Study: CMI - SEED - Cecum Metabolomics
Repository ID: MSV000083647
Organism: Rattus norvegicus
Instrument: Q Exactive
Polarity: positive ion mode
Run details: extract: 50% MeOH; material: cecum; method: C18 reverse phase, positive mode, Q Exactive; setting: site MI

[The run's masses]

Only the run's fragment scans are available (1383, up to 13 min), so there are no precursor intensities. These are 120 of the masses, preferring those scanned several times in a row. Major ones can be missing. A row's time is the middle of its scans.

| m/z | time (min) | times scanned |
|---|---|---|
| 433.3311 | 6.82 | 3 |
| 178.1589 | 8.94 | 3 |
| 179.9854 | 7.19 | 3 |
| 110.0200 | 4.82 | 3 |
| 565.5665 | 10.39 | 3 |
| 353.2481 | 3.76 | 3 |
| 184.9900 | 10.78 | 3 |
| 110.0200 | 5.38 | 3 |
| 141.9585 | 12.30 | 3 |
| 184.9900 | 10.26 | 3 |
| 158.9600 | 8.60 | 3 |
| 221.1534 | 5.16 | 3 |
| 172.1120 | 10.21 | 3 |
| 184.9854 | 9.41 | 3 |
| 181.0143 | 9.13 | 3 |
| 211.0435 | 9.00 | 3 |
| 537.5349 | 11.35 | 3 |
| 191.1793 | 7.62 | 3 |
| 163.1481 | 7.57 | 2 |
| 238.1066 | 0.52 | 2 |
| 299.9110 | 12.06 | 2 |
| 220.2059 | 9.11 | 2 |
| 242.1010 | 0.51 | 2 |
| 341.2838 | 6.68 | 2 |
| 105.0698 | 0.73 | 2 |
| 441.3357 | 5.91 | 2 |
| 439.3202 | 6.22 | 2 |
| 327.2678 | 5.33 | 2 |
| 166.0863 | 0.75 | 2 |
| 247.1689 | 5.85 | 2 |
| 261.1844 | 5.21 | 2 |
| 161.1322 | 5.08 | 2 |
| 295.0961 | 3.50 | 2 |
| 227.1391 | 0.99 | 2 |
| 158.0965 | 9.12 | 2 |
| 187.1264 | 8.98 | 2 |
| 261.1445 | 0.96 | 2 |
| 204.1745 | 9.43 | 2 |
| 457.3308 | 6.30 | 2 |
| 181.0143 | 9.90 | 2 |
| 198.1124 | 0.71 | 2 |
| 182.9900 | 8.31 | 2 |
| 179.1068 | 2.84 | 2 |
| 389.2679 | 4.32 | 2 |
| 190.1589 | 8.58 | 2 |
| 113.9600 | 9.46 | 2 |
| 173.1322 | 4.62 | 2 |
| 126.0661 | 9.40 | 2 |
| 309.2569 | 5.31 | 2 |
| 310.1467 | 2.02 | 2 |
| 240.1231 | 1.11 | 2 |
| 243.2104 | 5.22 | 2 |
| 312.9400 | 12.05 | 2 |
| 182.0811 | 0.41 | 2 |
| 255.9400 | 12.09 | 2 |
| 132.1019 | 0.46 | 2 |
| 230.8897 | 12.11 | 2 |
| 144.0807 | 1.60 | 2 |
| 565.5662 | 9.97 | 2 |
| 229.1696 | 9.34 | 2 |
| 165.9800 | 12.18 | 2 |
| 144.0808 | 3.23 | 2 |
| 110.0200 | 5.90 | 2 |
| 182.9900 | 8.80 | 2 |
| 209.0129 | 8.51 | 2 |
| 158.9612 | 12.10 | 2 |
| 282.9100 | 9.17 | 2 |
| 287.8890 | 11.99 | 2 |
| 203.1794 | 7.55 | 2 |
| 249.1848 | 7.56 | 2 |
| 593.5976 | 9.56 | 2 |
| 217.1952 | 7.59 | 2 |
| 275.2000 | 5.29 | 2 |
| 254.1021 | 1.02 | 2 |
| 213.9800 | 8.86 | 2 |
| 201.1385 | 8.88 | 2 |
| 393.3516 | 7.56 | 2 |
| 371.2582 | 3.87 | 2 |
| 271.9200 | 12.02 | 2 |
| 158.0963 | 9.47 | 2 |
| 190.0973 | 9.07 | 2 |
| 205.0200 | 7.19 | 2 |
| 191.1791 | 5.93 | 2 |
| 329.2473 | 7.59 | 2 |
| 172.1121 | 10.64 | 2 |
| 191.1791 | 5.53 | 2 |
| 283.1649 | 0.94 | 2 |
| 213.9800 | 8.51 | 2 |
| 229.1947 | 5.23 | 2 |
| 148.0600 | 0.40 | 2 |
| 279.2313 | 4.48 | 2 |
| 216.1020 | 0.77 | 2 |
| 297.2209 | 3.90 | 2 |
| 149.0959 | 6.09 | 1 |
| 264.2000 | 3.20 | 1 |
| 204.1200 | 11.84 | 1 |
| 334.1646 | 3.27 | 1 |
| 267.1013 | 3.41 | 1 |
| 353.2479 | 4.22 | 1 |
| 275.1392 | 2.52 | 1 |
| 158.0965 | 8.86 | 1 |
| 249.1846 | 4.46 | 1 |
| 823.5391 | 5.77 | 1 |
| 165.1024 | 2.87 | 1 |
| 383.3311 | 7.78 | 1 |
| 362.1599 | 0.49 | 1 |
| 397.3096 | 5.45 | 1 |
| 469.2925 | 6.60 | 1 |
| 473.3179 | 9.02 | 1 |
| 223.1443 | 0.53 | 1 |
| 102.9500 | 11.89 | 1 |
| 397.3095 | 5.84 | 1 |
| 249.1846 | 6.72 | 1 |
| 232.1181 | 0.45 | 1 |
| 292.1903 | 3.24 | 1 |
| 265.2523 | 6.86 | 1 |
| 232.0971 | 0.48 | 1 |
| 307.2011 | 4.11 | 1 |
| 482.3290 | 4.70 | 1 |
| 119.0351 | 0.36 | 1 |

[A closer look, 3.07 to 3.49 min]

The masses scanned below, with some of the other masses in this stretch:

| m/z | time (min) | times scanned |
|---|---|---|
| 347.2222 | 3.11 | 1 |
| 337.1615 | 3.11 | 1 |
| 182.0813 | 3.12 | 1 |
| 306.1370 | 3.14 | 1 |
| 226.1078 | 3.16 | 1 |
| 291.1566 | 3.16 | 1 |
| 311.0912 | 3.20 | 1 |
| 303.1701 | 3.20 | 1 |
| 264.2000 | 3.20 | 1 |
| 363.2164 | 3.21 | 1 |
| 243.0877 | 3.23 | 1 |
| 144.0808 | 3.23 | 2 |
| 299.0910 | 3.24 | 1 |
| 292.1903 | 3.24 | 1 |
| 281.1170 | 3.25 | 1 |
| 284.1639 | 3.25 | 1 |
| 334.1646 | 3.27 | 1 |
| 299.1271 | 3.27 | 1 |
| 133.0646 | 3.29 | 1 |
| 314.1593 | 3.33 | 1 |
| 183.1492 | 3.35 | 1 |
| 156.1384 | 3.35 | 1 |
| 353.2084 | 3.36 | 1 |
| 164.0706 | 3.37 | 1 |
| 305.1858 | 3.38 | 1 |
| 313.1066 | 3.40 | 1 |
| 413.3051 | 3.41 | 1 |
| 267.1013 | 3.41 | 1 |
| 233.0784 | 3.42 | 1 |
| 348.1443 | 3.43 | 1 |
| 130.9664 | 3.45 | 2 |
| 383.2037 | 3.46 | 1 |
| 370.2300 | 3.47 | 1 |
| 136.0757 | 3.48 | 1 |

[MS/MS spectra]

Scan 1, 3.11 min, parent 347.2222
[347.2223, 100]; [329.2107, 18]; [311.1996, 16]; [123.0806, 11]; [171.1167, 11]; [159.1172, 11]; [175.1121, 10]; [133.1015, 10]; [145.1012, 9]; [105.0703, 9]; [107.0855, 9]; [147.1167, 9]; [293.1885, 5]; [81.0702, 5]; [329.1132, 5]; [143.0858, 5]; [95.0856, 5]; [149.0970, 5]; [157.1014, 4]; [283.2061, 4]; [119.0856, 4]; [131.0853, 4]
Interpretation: C21H31O4+; most likely C21H30O4 as [M+H]+. No structure assigned. Estimated probability 0.82.
Candidates for C21H30O4 [M+H]+, with the chance of each: CC12CCC(O)CC1=CCC1C2C(=O)CC2(C)C(C(=O)CO)CCC12: 0.22; 1,3,21-trihydroxy-9,10-seco-5,7,10(19)-pregnatrien-20-one, C=C1C(=CC=C2CCCC3(C)C(C(=O)CO)CCC23)CC(O)CC1O: 0.04; CC12CC(=O)C3C(CCC4CC5OC5CC43C)C1CCC2C(=O)CO: 0.04; CC12CCC(O)CC1=CCC1C2CCC2(C)C3C4COC12OC3CO4: 0.04; CC(=O)C1=CCC2C3CC(=O)C4(O)CC(O)CCC4(C)C3CCC12C: 0.04; none of these: 0.62
Assigned peaks: 81.0702 C6H9+; 95.0856 C7H11+; 105.0703 C8H9+; 107.0855 C8H11+; 119.0856 C9H11+; 123.0806 C8H11O+; 131.0853 C10H11+; 133.1015 C10H13+; 143.0858 C11H11+; 145.1012 C11H13+; 147.1167 C11H15+; 149.0970 C10H13O+ loss of C11H18O3; 157.1014 C12H13+ loss of C9H18O4; 159.1172 C12H15+ loss of C9H16O4; 171.1167 C13H15+ loss of C8H16O4; 175.1121 C12H15O+ loss of C9H16O3; 283.2061 C20H27O+ loss of CH2O2 + H2O; 293.1885 C21H25O+ loss of 3 H2O; 311.1996 C21H27O2+ loss of 2 H2O; 329.2107 C21H29O3+ loss of H2O; 347.2223 C21H31O4+ (precursor)

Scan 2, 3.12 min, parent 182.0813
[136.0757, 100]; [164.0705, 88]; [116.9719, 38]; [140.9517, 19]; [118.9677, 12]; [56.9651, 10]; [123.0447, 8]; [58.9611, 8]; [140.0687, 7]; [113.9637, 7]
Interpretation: C9H12NO3+; most likely C9H11NO3 as [M+H]+. No structure assigned. Estimated probability 0.88.
Candidates for C9H11NO3 [M+H]+, with the chance of each: Tyrosine, NC(Cc1ccc(O)cc1)C(=O)O: 0.13; none of these: 0.87
Assigned peaks: 123.0447 C7H7O2+ loss of C2H5NO; 136.0757 C8H10NO+ loss of CH2O2; 164.0705 C9H10NO2+ loss of H2O

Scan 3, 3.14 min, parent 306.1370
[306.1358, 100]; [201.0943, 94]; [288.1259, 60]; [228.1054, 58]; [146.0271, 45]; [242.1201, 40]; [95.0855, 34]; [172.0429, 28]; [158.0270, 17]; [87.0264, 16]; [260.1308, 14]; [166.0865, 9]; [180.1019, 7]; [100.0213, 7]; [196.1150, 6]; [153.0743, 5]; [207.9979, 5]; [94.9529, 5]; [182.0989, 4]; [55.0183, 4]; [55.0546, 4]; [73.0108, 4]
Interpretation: C13H24NO5S+; most likely C13H23NO5S as [M+H]+. No structure assigned. Estimated probability 0.99. Class: Carboxylic acids and derivatives.
Assigned peaks: 55.0183 C3H3O+; 55.0546 C4H7+; 73.0108 C3H5S+; 87.0264 C4H7S+; 95.0855 C7H11+; 100.0213 C4H6NS+; 146.0271 C5H8NO2S+ loss of C8H16O3; 158.0270 C6H8NO2S+ loss of C7H16O3; 166.0865 C9H12NO2+; 172.0429 C7H10NO2S+ loss of C6H14O3; 180.1019 C10H14NO2+; 182.0989 C10H16NS+ loss of C3H8O5; 196.1150 C11H18NS+ loss of C2H6O5; 201.0943 C10H17O2S+ loss of C3H7NO3; 228.1054 C11H18NO2S+ loss of C2H6O3; 242.1201 C12H20NO2S+ loss of CH2O2 + H2O; 260.1308 C12H22NO3S+ loss of CH2O2; 288.1259 C13H22NO4S+ loss of H2O; 306.1358 C13H24NO5S+ (precursor)

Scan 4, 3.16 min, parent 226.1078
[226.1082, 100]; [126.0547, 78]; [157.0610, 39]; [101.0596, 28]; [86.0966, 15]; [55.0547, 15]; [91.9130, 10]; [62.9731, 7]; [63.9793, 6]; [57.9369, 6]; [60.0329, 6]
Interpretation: Best ion formula, uncertain: C11H16NO4+. Estimated probability 0.63.
Candidates for C11H15NO4 [M+H]+, with the chance of each: 5-(3-hydroxy-2-methyl-4-oxo-1-pyridinyl)pentanoic acid, Cc1c(O)c(=O)ccn1CCCCC(=O)O: 0.35; none of these: 0.65
Assigned peaks: 55.0547 C4H7+ loss of C7H9NO4; 86.0966 C5H12N+ loss of C6H4O4; 101.0596 C5H9O2+ loss of C6H7NO2; 126.0547 C6H8NO2+ loss of C5H8O2; 226.1082 C11H16NO4+ (precursor)

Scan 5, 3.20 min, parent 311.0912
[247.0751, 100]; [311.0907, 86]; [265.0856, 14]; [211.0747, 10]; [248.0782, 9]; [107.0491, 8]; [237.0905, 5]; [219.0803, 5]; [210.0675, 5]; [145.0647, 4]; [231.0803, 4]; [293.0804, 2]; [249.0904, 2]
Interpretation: Ion formula C18H15O5+; adduct and structure open. Estimated probability 1.00.
Assigned peaks: 107.0491 C7H7O+; 211.0747 C14H11O2+ loss of C4H4O3; 219.0803 C16H11O+ loss of C2H4O4; 237.0905 C16H13O2+ loss of C2H2O3; 247.0751 C17H11O2+ loss of CH2O2 + H2O; 265.0856 C17H13O3+ loss of CH2O2; 311.0907 C18H15O5+ (precursor)

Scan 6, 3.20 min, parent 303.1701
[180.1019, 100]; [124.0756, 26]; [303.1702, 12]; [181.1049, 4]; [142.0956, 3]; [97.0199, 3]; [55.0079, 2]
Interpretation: Best ion formula, uncertain: C17H23N2O3+. Estimated probability 0.53.
Assigned peaks: 124.0756 C7H10NO+ loss of C10H13NO2; 180.1019 C10H14NO2+ loss of C7H9NO; 303.1702 C17H23N2O3+ (precursor)

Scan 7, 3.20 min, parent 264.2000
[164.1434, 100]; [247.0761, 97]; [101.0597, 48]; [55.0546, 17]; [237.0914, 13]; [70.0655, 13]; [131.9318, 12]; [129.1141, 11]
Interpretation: Small ions: 55.0546 C4H7+. Formula: undetermined. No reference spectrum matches.

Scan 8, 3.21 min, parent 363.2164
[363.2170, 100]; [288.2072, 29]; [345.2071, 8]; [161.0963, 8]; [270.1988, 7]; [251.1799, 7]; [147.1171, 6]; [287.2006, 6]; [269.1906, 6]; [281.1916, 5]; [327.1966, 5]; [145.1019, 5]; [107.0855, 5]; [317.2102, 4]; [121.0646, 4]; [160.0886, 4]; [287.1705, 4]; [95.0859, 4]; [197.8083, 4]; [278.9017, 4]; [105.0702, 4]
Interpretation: C21H31O5+; most likely C21H30O5 as [M+H]+. No structure assigned. Estimated probability 0.94. Class: Steroids and steroid derivatives.
Candidates for C21H30O5 [M+H]+, with the chance of each: CC12CCC(=O)C=C1CCC1C2C(O)CC2(C)C(C(=O)C(O)O)CCC12: 0.15; 17,21-dihydroxy-5beta-pregnane-3,11,20-trione, CC12CCC(=O)CC1CCC1C2C(=O)CC2(C)C1CCC2(O)C(=O)CO: 0.13; CC12CCC3C(CCC4=CC(=O)CC(O)C43C)C1CCC2C(=O)C(O)O: 0.09; none of these: 0.63
Assigned peaks: 95.0859 C7H11+; 105.0702 C8H9+; 107.0855 C8H11+; 121.0646 C8H9O+; 145.1019 C11H13+; 147.1171 C11H15+; 160.0886 C11H12O+•; 161.0963 C11H13O+; 251.1799 C19H23+; 269.1906 C19H25O+ loss of C2H6O4; 270.1988 C19H26O+•; 287.2006 C19H27O2+ loss of C2H4O3; 288.2072 C19H28O2+•; 317.2102 C20H29O3+ loss of CH2O2; 327.1966 C21H27O3+ loss of 2 H2O; 345.2071 C21H29O4+ loss of H2O; 363.2170 C21H31O5+ (precursor)

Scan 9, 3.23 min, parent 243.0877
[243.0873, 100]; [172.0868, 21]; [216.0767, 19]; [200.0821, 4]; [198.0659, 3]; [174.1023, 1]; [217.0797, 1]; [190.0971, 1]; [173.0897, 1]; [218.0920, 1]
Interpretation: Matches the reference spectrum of lumichrome. Formula C12H10N4O2, ion [M+H]+, structure Cc1cc2nc3[nH]c(=O)[nH]c(=O)c3nc2cc1C. (Pteridines and derivatives).
Assigned peaks: 172.0868 C10H10N3+ loss of C2HNO2; 198.0659 C11H8N3O+ loss of CH3NO; 200.0821 C11H10N3O+ loss of HNCO; 216.0767 C11H10N3O2+ loss of HCN; 243.0873 C12H11N4O2+ (precursor)

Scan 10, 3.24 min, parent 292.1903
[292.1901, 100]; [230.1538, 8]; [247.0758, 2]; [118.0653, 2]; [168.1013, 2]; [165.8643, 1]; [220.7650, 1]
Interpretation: Best ion formula, uncertain: C17H26NO3+. Estimated probability 0.73.
Assigned peaks: 118.0653 C8H8N+ loss of C9H18O3; 168.1013 C9H14NO2+ loss of C8H12O; 230.1538 C15H20NO+ loss of C2H6O2; 292.1901 C17H26NO3+ (precursor)

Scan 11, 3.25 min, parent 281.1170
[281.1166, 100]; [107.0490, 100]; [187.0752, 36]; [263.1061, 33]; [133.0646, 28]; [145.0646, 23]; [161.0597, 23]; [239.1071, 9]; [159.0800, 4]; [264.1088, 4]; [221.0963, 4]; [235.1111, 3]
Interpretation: Ion formula C18H17O3+; adduct and structure open. Estimated probability 1.00.
Assigned peaks: 107.0490 C7H7O+ loss of C11H10O2; 133.0646 C9H9O+ loss of C9H8O2; 145.0646 C10H9O+ loss of C8H8O2; 159.0800 C11H11O+ loss of C7H6O2; 161.0597 C10H9O2+ loss of C8H8O; 187.0752 C12H11O2+ loss of C6H6O; 239.1071 C16H15O2+ loss of C2H2O; 263.1061 C18H15O2+ loss of H2O; 281.1166 C18H17O3+ (precursor)

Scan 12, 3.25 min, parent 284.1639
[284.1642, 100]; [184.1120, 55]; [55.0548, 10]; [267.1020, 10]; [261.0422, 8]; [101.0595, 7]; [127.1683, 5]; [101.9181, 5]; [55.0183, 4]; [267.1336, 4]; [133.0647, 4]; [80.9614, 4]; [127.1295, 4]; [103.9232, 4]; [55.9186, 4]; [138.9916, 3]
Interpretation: Ion formula C18H22NO2+; adduct and structure open. A better scan would help confirm this. Estimated probability 0.96.
Assigned peaks: 55.0183 C3H3O+; 55.0548 C4H7+; 101.0595 C5H9O2+ loss of C13H13N; 133.0647 C9H9O+ loss of C9H13NO; 184.1120 C13H14N+ loss of C5H8O2; 284.1642 C18H22NO2+ (precursor)

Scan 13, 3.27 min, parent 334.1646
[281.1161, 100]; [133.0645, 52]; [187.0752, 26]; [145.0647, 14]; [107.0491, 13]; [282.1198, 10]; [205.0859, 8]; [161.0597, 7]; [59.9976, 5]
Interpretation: C18H24NO5+; most likely C18H20O5 as [M+NH4]+. No structure assigned. Estimated probability 0.97.
Assigned peaks: 107.0491 C7H7O+; 133.0645 C9H9O+; 145.0647 C10H9O+ loss of C8H15NO4; 161.0597 C10H9O2+ loss of C8H15NO3; 187.0752 C12H11O2+ loss of C6H13NO3; 205.0859 C12H13O3+ loss of C6H11NO2; 281.1161 C18H17O3+ loss of 2 H2O + NH3

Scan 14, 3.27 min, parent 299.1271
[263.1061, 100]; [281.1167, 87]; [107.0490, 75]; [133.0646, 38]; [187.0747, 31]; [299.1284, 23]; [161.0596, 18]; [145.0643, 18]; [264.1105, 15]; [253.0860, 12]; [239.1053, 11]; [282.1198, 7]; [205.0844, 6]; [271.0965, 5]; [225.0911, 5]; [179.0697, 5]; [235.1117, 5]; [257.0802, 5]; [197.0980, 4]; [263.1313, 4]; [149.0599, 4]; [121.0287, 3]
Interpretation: Putatively Enterolactone (C18H18O4, [M+H]+): O=C1OCC(Cc2cccc(O)c2)C1Cc1cccc(O)c1 Regioisomers cannot be ruled out by MS2. Class: Lignans, neolignans and related compounds > Furanoid lignans.
Assigned peaks: 107.0490 C7H7O+ loss of C11H12O3; 133.0646 C9H9O+ loss of C9H10O3; 145.0643 C10H9O+ loss of C8H10O3; 149.0599 C9H9O2+ loss of C9H10O2; 161.0596 C10H9O2+ loss of C8H10O2; 179.0697 C10H11O3+ loss of C8H8O; 187.0747 C12H11O2+ loss of C6H8O2; 235.1117 C17H15O+ loss of CH2O2 + H2O; 263.1061 C18H15O2+ loss of 2 H2O; 281.1167 C18H17O3+ loss of H2O; 299.1284 C18H19O4+ (precursor)

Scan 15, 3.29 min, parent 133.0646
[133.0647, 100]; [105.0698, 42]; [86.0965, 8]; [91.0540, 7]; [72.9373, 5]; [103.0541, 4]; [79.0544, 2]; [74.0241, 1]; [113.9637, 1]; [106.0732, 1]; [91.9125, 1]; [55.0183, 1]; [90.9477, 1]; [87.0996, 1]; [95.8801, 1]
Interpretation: Losses from the precursor: CO to 105.0698, C2H2O to 91.0540. Small ions: 105.0698 C8H9+, 103.0541 C8H7+, 91.0540 C7H7+, 86.0965 C5H12N+. Commonly read as 91.0540 (benzyl or tropylium), 86.0965 (leucine or isoleucine immonium), though other structures fit. Formula: undetermined. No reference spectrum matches.

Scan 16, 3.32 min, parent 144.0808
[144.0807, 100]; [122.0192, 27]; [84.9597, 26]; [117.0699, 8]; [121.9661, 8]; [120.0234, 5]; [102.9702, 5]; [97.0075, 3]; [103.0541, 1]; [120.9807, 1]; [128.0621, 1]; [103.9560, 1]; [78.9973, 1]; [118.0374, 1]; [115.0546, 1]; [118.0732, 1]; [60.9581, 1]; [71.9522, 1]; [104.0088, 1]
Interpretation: Ion formula C10H10N+; adduct and structure open. Possibly formed in the source.

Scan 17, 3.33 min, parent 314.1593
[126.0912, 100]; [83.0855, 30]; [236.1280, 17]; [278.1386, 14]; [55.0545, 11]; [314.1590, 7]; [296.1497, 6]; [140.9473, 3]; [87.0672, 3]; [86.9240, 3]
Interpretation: Ion formula C15H24NO6+; adduct and structure open. Estimated probability 0.97. Class: Carboxylic acids and derivatives.
Assigned peaks: 55.0545 C4H7+; 83.0855 C6H11+; 126.0912 C7H12NO+ loss of C8H12O5; 236.1280 C13H18NO3+ loss of C2H6O3; 278.1386 C15H20NO4+ loss of 2 H2O; 296.1497 C15H22NO5+ loss of H2O; 314.1590 C15H24NO6+ (precursor)

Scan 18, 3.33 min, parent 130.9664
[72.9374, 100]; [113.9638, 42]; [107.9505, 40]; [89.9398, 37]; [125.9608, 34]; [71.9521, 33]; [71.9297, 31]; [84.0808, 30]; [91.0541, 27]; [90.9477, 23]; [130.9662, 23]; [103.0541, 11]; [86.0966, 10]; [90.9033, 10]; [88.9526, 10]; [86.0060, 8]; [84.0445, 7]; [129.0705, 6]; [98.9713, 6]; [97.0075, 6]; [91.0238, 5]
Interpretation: Likely inorganic or metal-containing ion. Estimated probability 0.80.

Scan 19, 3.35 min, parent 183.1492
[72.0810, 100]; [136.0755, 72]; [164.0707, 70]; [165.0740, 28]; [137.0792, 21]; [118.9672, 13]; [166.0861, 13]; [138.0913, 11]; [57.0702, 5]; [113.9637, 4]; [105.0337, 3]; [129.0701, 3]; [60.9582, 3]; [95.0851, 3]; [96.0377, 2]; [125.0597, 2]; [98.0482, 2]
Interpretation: Ion formula C10H19N2O+; adduct and structure open. Some main peaks are unassigned, so the spectrum may be mixed.

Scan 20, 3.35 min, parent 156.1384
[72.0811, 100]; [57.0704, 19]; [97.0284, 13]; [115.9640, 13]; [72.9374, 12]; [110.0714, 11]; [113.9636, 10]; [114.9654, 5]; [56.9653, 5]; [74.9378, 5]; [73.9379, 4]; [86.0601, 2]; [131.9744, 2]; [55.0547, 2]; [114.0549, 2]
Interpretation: C9H18NO+; most likely C9H17NO as [M+H]+. No structure assigned. Estimated probability 0.82.
Assigned peaks: 57.0704 C4H9+ loss of C5H9NO; 72.0811 C4H10N+ loss of C5H8O

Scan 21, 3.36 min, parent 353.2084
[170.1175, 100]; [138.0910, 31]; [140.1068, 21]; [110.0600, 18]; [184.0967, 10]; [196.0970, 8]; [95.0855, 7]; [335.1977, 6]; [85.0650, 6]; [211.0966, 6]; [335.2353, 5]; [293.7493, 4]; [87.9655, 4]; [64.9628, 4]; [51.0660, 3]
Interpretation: Ion formula C21H30NaO3+; adduct and structure open. This ion alone may not settle the call. Some main peaks are unassigned, so the spectrum may be mixed.

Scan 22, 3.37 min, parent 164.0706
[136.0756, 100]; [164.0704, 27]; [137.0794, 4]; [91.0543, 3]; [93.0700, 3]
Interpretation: Ion formula C9H10NO2+; adduct and structure open. Estimated probability 0.99.
Assigned peaks: 136.0756 C8H10NO+ loss of CO; 164.0704 C9H10NO2+ (precursor)

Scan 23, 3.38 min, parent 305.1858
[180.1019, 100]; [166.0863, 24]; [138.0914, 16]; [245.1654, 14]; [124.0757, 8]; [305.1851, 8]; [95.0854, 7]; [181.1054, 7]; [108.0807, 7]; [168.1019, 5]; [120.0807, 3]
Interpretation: Ion formula C17H25N2O3+; adduct and structure open. Estimated probability 0.98.
Assigned peaks: 95.0854 C7H11+; 108.0807 C7H10N+ loss of C10H15NO3; 124.0757 C7H10NO+ loss of C10H15NO2; 138.0914 C8H12NO+ loss of C9H13NO2; 166.0863 C9H12NO2+ loss of C8H13NO; 168.1019 C9H14NO2+ loss of C8H11NO; 180.1019 C10H14NO2+ loss of C7H11NO; 245.1654 C15H21N2O+ loss of C2H4O2; 305.1851 C17H25N2O3+ (precursor)

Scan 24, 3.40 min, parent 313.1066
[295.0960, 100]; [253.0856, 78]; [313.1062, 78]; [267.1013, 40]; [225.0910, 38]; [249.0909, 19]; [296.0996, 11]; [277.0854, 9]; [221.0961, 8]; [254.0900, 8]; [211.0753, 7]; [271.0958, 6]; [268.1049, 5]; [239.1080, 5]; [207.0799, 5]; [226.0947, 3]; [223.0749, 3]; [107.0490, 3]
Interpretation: C18H17O5+; most likely C18H16O5 as [M+H]+. No structure assigned. Estimated probability 0.90.
Assigned peaks: 207.0799 C15H11O+ loss of C3H6O4; 211.0753 C14H11O2+ loss of C4H6O3; 221.0961 C16H13O+ loss of C2H4O4; 225.0910 C15H13O2+ loss of C3H4O3; 249.0909 C17H13O2+ loss of CH2O2 + H2O; 253.0856 C16H13O3+ loss of C2H4O2; 267.1013 C17H15O3+ loss of CH2O2; 271.0958 C16H15O4+ loss of C2H2O; 277.0854 C18H13O3+ loss of 2 H2O; 295.0960 C18H15O4+ loss of H2O; 313.1062 C18H17O5+ (precursor)

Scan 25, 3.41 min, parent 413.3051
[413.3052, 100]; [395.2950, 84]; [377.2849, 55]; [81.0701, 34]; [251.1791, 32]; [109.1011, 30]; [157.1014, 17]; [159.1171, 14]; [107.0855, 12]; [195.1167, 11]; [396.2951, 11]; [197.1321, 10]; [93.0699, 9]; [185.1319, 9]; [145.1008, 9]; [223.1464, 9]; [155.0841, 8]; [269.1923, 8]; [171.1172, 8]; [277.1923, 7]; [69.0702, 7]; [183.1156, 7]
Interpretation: Ion formula C27H41O3+; adduct and structure open. Estimated probability 1.00. Class: Steroids and steroid derivatives.
Assigned peaks: 69.0702 C5H9+; 81.0701 C6H9+; 93.0699 C7H9+; 107.0855 C8H11+; 109.1011 C8H13+; 145.1008 C11H13+; 157.1014 C12H13+; 159.1171 C12H15+; 171.1172 C13H15+; 185.1319 C14H17+; 195.1167 C15H15+; 197.1321 C15H17+; 251.1791 C19H23+ loss of C8H18O3; 377.2849 C27H37O+ loss of 2 H2O; 395.2950 C27H39O2+ loss of H2O; 413.3052 C27H41O3+ (precursor)

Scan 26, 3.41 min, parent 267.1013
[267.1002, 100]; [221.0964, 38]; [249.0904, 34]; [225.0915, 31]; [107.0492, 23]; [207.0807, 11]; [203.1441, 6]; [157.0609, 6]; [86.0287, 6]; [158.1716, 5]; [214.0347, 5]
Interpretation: Ion formula C17H15O3+; adduct and structure open. Estimated probability 1.00.
Assigned peaks: 107.0492 C7H7O+ loss of C10H8O2; 207.0807 C15H11O+ loss of C2H4O2; 221.0964 C16H13O+ loss of CH2O2; 225.0915 C15H13O2+ loss of C2H2O; 249.0904 C17H13O2+ loss of H2O; 267.1002 C17H15O3+ (precursor)

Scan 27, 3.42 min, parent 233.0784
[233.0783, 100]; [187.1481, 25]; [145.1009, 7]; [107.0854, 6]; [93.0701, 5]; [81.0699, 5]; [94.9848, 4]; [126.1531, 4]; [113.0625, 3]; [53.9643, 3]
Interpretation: Ion formula C11H14NaO4+; adduct and structure open. A better scan would help confirm this.

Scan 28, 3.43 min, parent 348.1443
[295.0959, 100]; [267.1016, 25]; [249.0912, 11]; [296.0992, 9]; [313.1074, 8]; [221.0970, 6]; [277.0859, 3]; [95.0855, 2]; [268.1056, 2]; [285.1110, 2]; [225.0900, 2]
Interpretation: C18H22NO6+; most likely C18H18O6 as [M+NH4]+. No structure assigned. Estimated probability 0.98.
Assigned peaks: 221.0970 C16H13O+; 249.0912 C17H13O2+; 267.1016 C17H15O3+; 295.0959 C18H15O4+ loss of 2 H2O + NH3; 313.1074 C18H17O5+ loss of H2O + NH3

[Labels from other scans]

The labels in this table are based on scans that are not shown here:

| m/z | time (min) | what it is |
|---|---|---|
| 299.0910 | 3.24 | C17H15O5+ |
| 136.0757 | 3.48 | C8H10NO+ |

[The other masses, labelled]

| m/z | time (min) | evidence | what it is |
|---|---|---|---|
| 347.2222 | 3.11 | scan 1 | probably C21H30O4 [M+H]+ |
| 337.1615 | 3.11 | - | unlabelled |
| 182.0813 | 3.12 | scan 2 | probably C9H11NO3 [M+H]+ |
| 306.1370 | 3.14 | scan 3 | probably C13H23NO5S [M+H]+ |
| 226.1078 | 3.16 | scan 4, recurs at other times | tentatively C11H16NO4+ (perhaps background, or a peak's tail) |
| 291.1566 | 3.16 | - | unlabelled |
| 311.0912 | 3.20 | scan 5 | C18H15O5+ |
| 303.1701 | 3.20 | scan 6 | tentatively C17H23N2O3+ |
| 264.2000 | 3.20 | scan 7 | unlabelled |
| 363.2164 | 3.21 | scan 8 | probably C21H30O5 [M+H]+ |
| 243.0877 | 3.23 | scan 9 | putatively lumichrome, C12H10N4O2 [M+H]+ |
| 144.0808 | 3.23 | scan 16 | probably C10H10N+ |
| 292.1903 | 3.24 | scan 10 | tentatively C17H26NO3+ |
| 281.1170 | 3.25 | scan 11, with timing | probably [M+H-H2O]+ of the molecule that gives 299.1271 (putatively Enterolactone) |
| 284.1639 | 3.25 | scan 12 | probably C18H22NO2+ |
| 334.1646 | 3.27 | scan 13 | probably C18H20O5 [M+NH4]+ |
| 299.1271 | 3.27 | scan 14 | putatively Enterolactone, C18H18O4 [M+H]+ |
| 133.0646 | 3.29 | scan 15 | unlabelled |
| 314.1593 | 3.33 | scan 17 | C15H24NO6+ |
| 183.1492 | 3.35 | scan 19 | probably C10H19N2O+ (the spectrum may be mixed) |
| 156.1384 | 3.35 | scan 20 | probably C9H17NO [M+H]+ |
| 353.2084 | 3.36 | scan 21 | probably C21H30NaO3+ (the spectrum may be mixed) |
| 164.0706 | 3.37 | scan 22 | C9H10NO2+ |
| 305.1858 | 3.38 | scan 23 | C17H25N2O3+ |
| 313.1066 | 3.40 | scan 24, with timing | probably [M+H-H2O]+ of the molecule that gives 348.1443 (C18H18O6) |
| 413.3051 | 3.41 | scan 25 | C27H41O3+ |
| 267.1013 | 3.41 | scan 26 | C17H15O3+ |
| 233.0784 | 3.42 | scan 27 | probably C11H14NaO4+ |
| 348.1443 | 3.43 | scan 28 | probably C18H18O6 [M+NH4]+ |
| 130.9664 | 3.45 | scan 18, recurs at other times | probably an inorganic or metal-containing ion (perhaps background, or a peak's tail) |
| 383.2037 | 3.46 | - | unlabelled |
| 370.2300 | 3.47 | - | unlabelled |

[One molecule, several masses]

- At 3.27 min, 2 masses probably come from one molecule, putatively Enterolactone (C18H18O4): 299.1271 [M+H]+ and 281.1170 [M+H-H2O]+.
- At 3.43 min, 2 masses probably come from one molecule, C18H18O6: 348.1443 [M+NH4]+ and 313.1066 [M+H-H2O]+.